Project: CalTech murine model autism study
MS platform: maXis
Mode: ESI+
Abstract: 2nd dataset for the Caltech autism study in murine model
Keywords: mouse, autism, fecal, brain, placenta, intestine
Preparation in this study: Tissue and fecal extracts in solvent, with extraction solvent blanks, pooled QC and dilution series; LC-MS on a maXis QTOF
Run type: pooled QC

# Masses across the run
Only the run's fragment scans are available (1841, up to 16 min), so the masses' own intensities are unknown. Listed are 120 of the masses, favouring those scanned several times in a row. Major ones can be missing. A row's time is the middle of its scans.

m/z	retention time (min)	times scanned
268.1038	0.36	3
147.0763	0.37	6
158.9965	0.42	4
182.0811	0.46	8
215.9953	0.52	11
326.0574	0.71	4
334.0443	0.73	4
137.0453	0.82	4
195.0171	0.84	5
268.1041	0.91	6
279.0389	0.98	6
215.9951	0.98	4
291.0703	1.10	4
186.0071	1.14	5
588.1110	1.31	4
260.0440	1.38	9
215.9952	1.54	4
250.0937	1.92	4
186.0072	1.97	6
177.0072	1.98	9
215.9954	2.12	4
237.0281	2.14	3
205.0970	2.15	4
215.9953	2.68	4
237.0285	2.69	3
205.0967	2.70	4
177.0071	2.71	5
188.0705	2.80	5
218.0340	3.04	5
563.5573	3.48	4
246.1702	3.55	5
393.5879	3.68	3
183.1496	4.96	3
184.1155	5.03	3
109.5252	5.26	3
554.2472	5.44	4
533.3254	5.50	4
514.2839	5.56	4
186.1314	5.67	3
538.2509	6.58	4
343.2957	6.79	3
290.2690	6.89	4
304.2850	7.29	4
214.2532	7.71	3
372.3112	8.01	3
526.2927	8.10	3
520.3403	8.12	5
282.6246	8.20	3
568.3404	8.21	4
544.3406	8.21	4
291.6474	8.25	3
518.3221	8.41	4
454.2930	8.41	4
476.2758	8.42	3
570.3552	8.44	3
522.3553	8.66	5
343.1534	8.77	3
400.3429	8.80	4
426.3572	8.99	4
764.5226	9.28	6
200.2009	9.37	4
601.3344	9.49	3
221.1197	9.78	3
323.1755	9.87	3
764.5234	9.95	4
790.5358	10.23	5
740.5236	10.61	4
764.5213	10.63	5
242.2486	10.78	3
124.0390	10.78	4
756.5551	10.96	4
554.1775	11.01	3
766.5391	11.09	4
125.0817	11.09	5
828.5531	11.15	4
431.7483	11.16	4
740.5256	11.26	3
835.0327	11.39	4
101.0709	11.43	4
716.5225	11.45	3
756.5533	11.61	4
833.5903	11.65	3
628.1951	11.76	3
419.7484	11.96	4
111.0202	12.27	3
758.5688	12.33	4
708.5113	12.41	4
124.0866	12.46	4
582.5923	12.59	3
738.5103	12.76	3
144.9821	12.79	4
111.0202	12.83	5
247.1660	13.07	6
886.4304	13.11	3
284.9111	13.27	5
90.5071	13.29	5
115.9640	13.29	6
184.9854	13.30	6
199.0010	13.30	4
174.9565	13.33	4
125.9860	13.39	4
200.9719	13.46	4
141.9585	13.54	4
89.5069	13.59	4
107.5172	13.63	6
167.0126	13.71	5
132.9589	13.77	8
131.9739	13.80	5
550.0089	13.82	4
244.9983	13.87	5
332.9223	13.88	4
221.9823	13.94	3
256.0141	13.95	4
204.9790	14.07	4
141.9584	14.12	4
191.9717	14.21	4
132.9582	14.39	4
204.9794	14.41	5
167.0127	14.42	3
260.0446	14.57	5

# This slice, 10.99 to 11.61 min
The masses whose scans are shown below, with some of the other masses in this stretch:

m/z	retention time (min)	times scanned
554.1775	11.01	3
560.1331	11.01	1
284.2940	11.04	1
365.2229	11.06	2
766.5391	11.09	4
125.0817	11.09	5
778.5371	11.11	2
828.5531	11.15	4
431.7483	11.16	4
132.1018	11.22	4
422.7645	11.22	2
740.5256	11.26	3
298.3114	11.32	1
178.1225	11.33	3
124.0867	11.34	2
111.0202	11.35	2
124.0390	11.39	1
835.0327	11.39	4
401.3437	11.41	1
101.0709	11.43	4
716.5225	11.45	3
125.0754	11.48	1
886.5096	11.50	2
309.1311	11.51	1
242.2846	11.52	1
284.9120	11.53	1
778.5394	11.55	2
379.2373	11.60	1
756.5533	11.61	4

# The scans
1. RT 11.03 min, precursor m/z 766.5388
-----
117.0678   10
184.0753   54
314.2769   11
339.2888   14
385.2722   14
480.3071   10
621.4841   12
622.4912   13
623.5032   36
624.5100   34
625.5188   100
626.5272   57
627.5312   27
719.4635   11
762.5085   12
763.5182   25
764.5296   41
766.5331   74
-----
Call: Composition C43H77NO8P+; not identified further. Confidence 0.97. Class: Glycerophospholipids.
Peak formulas, by exact mass: 184.0753 C12H10NO+; 339.2888 C21H39O3+; 480.3071 C23H47NO7P+; 624.5100 C37H71NO4P+; 625.5188 C41H69O4+; 626.5272 C37H73NO4P+

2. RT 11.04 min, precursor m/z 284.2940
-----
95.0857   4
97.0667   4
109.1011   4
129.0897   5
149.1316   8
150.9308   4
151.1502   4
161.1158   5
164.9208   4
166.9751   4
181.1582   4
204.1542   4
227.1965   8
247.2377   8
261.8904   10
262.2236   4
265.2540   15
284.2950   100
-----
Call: Tentative composition C18H38NO+.

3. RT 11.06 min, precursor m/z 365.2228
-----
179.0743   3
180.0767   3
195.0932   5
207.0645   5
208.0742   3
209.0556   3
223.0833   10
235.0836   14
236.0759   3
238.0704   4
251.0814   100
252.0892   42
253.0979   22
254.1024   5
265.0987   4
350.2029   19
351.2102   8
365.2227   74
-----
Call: Tentatively 1-(methylamino)-4-(octylamino)anthracene-9,10-dione, CCCCCCCCNc1ccc(NC)c2c1C(=O)c1ccccc1C2=O or a related isomer (C23H28N2O2, [M+H]+). Confidence 0.52.
Ranked candidates for C23H28N2O2 [M+H]+: 1-(methylamino)-4-(octylamino)anthracene-9,10-dione, CCCCCCCCNc1ccc(NC)c2c1C(=O)c1ccccc1C2=O 25%; 1-(2-ethylhexylamino)-4-(methylamino)anthracene-9,10-dione, CCCCC(CC)CNc1ccc(NC)c2c1C(=O)c1ccccc1C2=O 20%; something else 55%
Peak formulas, by exact mass: 251.0814 C15H11N2O2+; 253.0979 C15H13N2O2+; 365.2227 C23H29N2O2+ (precursor)

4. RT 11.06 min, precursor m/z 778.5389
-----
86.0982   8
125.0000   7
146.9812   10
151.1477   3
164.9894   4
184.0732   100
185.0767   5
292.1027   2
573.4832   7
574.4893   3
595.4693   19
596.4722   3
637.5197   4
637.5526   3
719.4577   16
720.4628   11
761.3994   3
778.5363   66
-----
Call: Lipid PC 36:6 (C44H76NO8P, [M+H]+); chains and positions are not fixed. Confidence 0.95.
Peak formulas, by exact mass: 125.0000 C2H6O4P+; 184.0732 C5H15NO4P+; 719.4577 C41H68O8P+ (C3H9N lost); 720.4628 C40H67NO8P+ (C4H10 lost); 778.5363 C44H77NO8P+ (precursor)

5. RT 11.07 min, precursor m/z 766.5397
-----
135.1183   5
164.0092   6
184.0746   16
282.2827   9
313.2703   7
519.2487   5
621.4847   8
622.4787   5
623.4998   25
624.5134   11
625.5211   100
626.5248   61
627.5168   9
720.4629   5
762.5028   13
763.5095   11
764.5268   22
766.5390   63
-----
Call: Composition C43H77NO8P+; not identified further. Confidence 0.99.
Peak formulas, by exact mass: 164.0092 C4H7NO4P+; 184.0746 C12H10NO+; 625.5211 C41H69O4+; 626.5248 C37H73NO4P+; 766.5390 C43H77NO8P+ (precursor)

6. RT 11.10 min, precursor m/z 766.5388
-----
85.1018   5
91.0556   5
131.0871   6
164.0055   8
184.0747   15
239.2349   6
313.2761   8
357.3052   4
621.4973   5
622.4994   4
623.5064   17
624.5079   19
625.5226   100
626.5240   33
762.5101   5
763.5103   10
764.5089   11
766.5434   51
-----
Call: Composition C43H77NO8P+; not identified further. Confidence 0.99.
Peak formulas, by exact mass: 85.1018 C6H13+; 184.0747 C12H10NO+; 239.2349 C16H31O+; 621.4973 C38H70O4P+; 623.5064 C41H67O4+; 624.5079 C37H71NO4P+; 625.5226 C41H69O4+; 766.5434 C43H77NO8P+ (precursor)

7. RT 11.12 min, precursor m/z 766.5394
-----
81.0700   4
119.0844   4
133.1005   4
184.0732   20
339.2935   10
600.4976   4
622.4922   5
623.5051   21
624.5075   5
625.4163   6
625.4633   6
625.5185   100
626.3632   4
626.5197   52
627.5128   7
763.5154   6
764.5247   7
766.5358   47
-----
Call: Composition C43H77NO8P+; not identified further. Confidence 0.99.
Peak formulas, by exact mass: 119.0844 C9H11+; 184.0732 C5H15NO4P+; 600.4976 C38H66NO4+; 622.4922 C37H69NO4P+; 623.5051 C41H67O4+; 625.4163 C35H62O7P+; 625.5185 C41H69O4+; 766.5358 C43H77NO8P+ (precursor)

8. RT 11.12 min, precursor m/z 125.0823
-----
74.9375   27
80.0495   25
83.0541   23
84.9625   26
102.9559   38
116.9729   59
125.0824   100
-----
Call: Tentative composition C5H9N4+. A better scan would help confirm this.

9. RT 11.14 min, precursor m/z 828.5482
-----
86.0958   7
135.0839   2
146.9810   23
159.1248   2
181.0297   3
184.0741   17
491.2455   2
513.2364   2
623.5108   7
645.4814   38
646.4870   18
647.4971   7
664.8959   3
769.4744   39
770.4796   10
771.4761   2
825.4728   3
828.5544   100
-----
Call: Composition C46H80NNaO8P+; not identified further. Confidence 0.98. Class: Glycerophospholipids.
Peak formulas, by exact mass: 86.0958 C5H12N+; 146.9810 C2H5NaO4P+; 513.2364 C27H39NaO6P+; 769.4744 C43H71NaO8P+ (C3H9N lost)

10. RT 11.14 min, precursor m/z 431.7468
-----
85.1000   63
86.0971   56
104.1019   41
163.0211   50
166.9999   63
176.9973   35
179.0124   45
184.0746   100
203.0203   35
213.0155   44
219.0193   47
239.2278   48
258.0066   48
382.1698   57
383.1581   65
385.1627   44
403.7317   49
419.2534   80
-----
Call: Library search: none. Formula: undetermined.

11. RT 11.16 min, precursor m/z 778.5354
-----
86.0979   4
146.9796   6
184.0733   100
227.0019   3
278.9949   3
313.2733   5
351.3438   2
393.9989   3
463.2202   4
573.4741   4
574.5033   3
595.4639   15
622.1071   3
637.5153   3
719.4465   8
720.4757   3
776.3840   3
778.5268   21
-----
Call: Composition C42H78NNaO8P+; not identified further. This ion alone may not settle the call. Confidence 0.96.
Peak formulas, by exact mass: 313.2733 C19H37O3+; 463.2202 C23H37NaO6P+; 778.5268 C42H78NNaO8P+ (precursor)

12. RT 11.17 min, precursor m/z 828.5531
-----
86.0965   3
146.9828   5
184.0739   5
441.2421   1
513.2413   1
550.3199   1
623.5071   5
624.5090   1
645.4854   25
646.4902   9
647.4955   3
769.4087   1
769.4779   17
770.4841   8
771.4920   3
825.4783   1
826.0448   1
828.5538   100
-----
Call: Composition C46H80NNaO8P+; not identified further. Confidence 0.98.
Peak formulas, by exact mass: 86.0965 C5H12N+; 769.4779 C43H71NaO8P+ (C3H9N lost); 771.4920 C43H73NaO8P+ (C3H7N lost); 828.5538 C46H80NNaO8P+ (precursor)

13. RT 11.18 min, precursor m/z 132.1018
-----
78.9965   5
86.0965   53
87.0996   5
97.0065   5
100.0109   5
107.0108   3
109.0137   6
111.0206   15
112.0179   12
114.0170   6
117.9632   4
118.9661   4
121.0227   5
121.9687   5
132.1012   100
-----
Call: Tentatively Leucine, CC(C)CC(N)C(=O)O or a related isomer (C6H13NO2, [M+H]+). Confidence 0.51. Class: Carboxylic acids and derivatives. A better scan would help confirm this.
Peak formulas, by exact mass: 86.0965 C5H12N+ (CH2O2 lost); 132.1012 C6H14NO2+ (precursor)

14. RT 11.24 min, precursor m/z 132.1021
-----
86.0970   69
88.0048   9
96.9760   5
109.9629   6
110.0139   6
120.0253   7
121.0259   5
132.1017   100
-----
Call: Ion C6H14NO2+, likely [M+H]+ of C6H13NO2; structure open. Confidence 0.99.
Ranked candidates for C6H13NO2 [M+H]+: Isoleucine, CCC(C)C(N)C(=O)O 20%; Leucine, CC(C)CC(N)C(=O)O 5%; something else 75%
Peak formulas, by exact mass: 86.0970 C5H12N+ (CH2O2 lost); 132.1017 C6H14NO2+ (precursor)

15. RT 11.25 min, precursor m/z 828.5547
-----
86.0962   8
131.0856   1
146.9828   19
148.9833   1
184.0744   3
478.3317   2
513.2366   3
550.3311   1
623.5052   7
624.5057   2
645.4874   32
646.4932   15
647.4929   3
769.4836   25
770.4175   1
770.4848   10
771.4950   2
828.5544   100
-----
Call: Composition C46H80NNaO8P+; not identified further. Confidence 0.98.
Peak formulas, by exact mass: 86.0962 C5H12N+; 513.2366 C27H39NaO6P+; 771.4950 C43H73NaO8P+ (C3H7N lost); 828.5544 C46H80NNaO8P+ (precursor)

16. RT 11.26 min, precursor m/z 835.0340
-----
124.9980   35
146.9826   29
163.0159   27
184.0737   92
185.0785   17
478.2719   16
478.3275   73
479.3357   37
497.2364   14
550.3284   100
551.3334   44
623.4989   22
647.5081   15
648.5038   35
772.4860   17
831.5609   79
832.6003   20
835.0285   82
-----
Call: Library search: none. Formula: undetermined.

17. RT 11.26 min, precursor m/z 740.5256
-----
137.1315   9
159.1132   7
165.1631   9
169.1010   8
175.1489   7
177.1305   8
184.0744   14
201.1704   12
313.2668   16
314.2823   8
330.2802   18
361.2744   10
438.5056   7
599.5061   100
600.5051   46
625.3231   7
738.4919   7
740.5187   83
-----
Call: Composition C41H75NO8P+; not identified further. Confidence 0.97.
Peak formulas, by exact mass: 137.1315 C10H17+; 165.1631 C12H21+; 169.1010 C13H13+; 175.1489 C13H19+; 314.2823 C22H36N+; 330.2802 C22H36NO+; 361.2744 C23H37O3+; 438.5056 C30H64N+; 599.5061 C39H67O4+; 740.5187 C41H75NO8P+ (precursor)

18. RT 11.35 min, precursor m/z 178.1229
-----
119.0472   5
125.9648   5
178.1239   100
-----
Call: Composition C11H16NO+; not identified further. A better scan would help confirm this.

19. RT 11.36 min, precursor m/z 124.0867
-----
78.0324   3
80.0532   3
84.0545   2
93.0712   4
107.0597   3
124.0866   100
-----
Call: Ion C6H10N3+, likely [M+H]+ of C6H9N3; structure open. Confidence 0.94.
Ranked candidates for C6H9N3 [M+H]+: benzene-1,2,3-triamine, Nc1cccc(N)c1N 40%; benzene-1,2,4-triamine, Nc1ccc(N)c(N)c1 13%; 4-methylpyridine-2,3-diamine, Cc1ccnc(N)c1N 5%; something else 42%
Peak formulas, by exact mass: 78.0324 C5H4N+ (CH6N2 lost); 84.0545 C3H6N3+ (C3H4 lost); 107.0597 C6H7N2+ (NH3 lost); 124.0866 C6H10N3+ (precursor)

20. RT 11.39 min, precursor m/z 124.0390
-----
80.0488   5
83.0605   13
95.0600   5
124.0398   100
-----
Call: Tentative composition C6H6NO2+.

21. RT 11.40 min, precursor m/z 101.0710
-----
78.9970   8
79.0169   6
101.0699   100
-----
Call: Composition C4H9N2O+; not identified further. A better scan would help confirm this.

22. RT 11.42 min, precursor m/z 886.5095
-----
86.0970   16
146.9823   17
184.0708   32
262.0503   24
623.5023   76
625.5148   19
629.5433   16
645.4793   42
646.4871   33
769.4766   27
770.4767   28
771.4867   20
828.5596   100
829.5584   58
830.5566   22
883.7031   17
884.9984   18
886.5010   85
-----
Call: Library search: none. Formula: undetermined.

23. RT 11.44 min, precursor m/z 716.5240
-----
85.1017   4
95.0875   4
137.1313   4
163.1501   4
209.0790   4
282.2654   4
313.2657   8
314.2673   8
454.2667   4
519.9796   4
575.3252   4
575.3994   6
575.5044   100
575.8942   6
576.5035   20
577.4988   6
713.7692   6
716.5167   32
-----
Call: Fragments are those of a phosphatidylethanolamine. Mass fits PE 34:2, C39H74NO8P, as [M+H]+.
Peak formulas, by exact mass: 85.1017 C6H13+; 314.2673 C18H36NO3+; 575.5044 C37H67O4+; 716.5167 C39H75NO8P+ (precursor)

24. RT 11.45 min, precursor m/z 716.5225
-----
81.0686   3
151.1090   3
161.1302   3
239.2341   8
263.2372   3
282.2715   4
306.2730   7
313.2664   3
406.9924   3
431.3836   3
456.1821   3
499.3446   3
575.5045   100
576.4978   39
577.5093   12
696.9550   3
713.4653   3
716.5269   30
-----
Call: Level 3: PE 34:2 | C39H74NO8P | [M+H]+.
Peak formulas, by exact mass: 575.5045 C37H67O4+; 576.4978 C36H66NO4+; 716.5269 C39H75NO8P+ (precursor)

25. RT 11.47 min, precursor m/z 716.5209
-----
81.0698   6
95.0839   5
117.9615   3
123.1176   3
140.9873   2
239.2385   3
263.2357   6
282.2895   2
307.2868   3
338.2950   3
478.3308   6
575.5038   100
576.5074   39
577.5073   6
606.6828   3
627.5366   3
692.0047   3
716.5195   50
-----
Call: PE 34:2, C39H74NO8P, [M+H]+; phosphatidylethanolamine by its class-specific fragments. Sum composition; the individual chains are not resolved.
Peak formulas, by exact mass: 81.0698 C6H9+; 263.2357 C18H31O+; 478.3308 C24H49NO6P+; 575.5038 C37H67O4+; 716.5195 C39H75NO8P+ (precursor)

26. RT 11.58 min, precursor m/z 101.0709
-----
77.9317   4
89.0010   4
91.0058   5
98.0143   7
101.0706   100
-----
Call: Tentative composition C4H9N2O+.

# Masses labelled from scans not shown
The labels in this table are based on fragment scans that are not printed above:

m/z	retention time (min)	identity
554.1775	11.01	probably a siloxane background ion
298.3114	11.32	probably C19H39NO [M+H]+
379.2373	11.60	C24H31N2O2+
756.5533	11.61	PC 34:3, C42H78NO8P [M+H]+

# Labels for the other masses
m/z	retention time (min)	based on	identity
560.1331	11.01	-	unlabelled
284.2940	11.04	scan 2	tentatively C18H38NO+
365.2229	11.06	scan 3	tentatively 1-(methylamino)-4-(octylamino)anthracene-9,10-dione or an isomer, C23H28N2O2 [M+H]+, usually a lab contaminant
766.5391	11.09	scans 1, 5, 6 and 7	C43H77NO8P+
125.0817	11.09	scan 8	tentatively C5H9N4+
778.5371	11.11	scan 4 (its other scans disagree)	PC 36:6, C44H76NO8P [M+H]+
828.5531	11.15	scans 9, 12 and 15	C46H80NNaO8P+
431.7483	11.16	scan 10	unlabelled
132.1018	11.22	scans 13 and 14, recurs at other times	tentatively Leucine or an isomer, C6H13NO2 [M+H]+ (perhaps background, or a peak's tail)
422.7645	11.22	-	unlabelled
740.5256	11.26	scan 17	C41H75NO8P+
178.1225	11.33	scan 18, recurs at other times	probably C11H16NO+ (perhaps background, or a peak's tail)
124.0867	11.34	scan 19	probably C6H9N3 [M+H]+
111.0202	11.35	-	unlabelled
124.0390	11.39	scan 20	tentatively C6H6NO2+
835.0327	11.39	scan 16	unlabelled
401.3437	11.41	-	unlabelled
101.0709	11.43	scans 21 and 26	probably C4H9N2O+
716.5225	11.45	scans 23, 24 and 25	PE 34:2, C39H74NO8P [M+H]+
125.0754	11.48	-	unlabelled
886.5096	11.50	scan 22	unlabelled
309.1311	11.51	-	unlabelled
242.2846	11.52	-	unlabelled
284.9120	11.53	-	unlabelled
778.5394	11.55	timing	probably [M+Na]+ of the molecule that gives 756.5533 (PC 34:3)

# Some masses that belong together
- At 11.61 min, 2 masses probably come from one molecule, PC 34:3 (C42H78NO8P): 756.5533 [M+H]+ and 778.5394 [M+Na]+.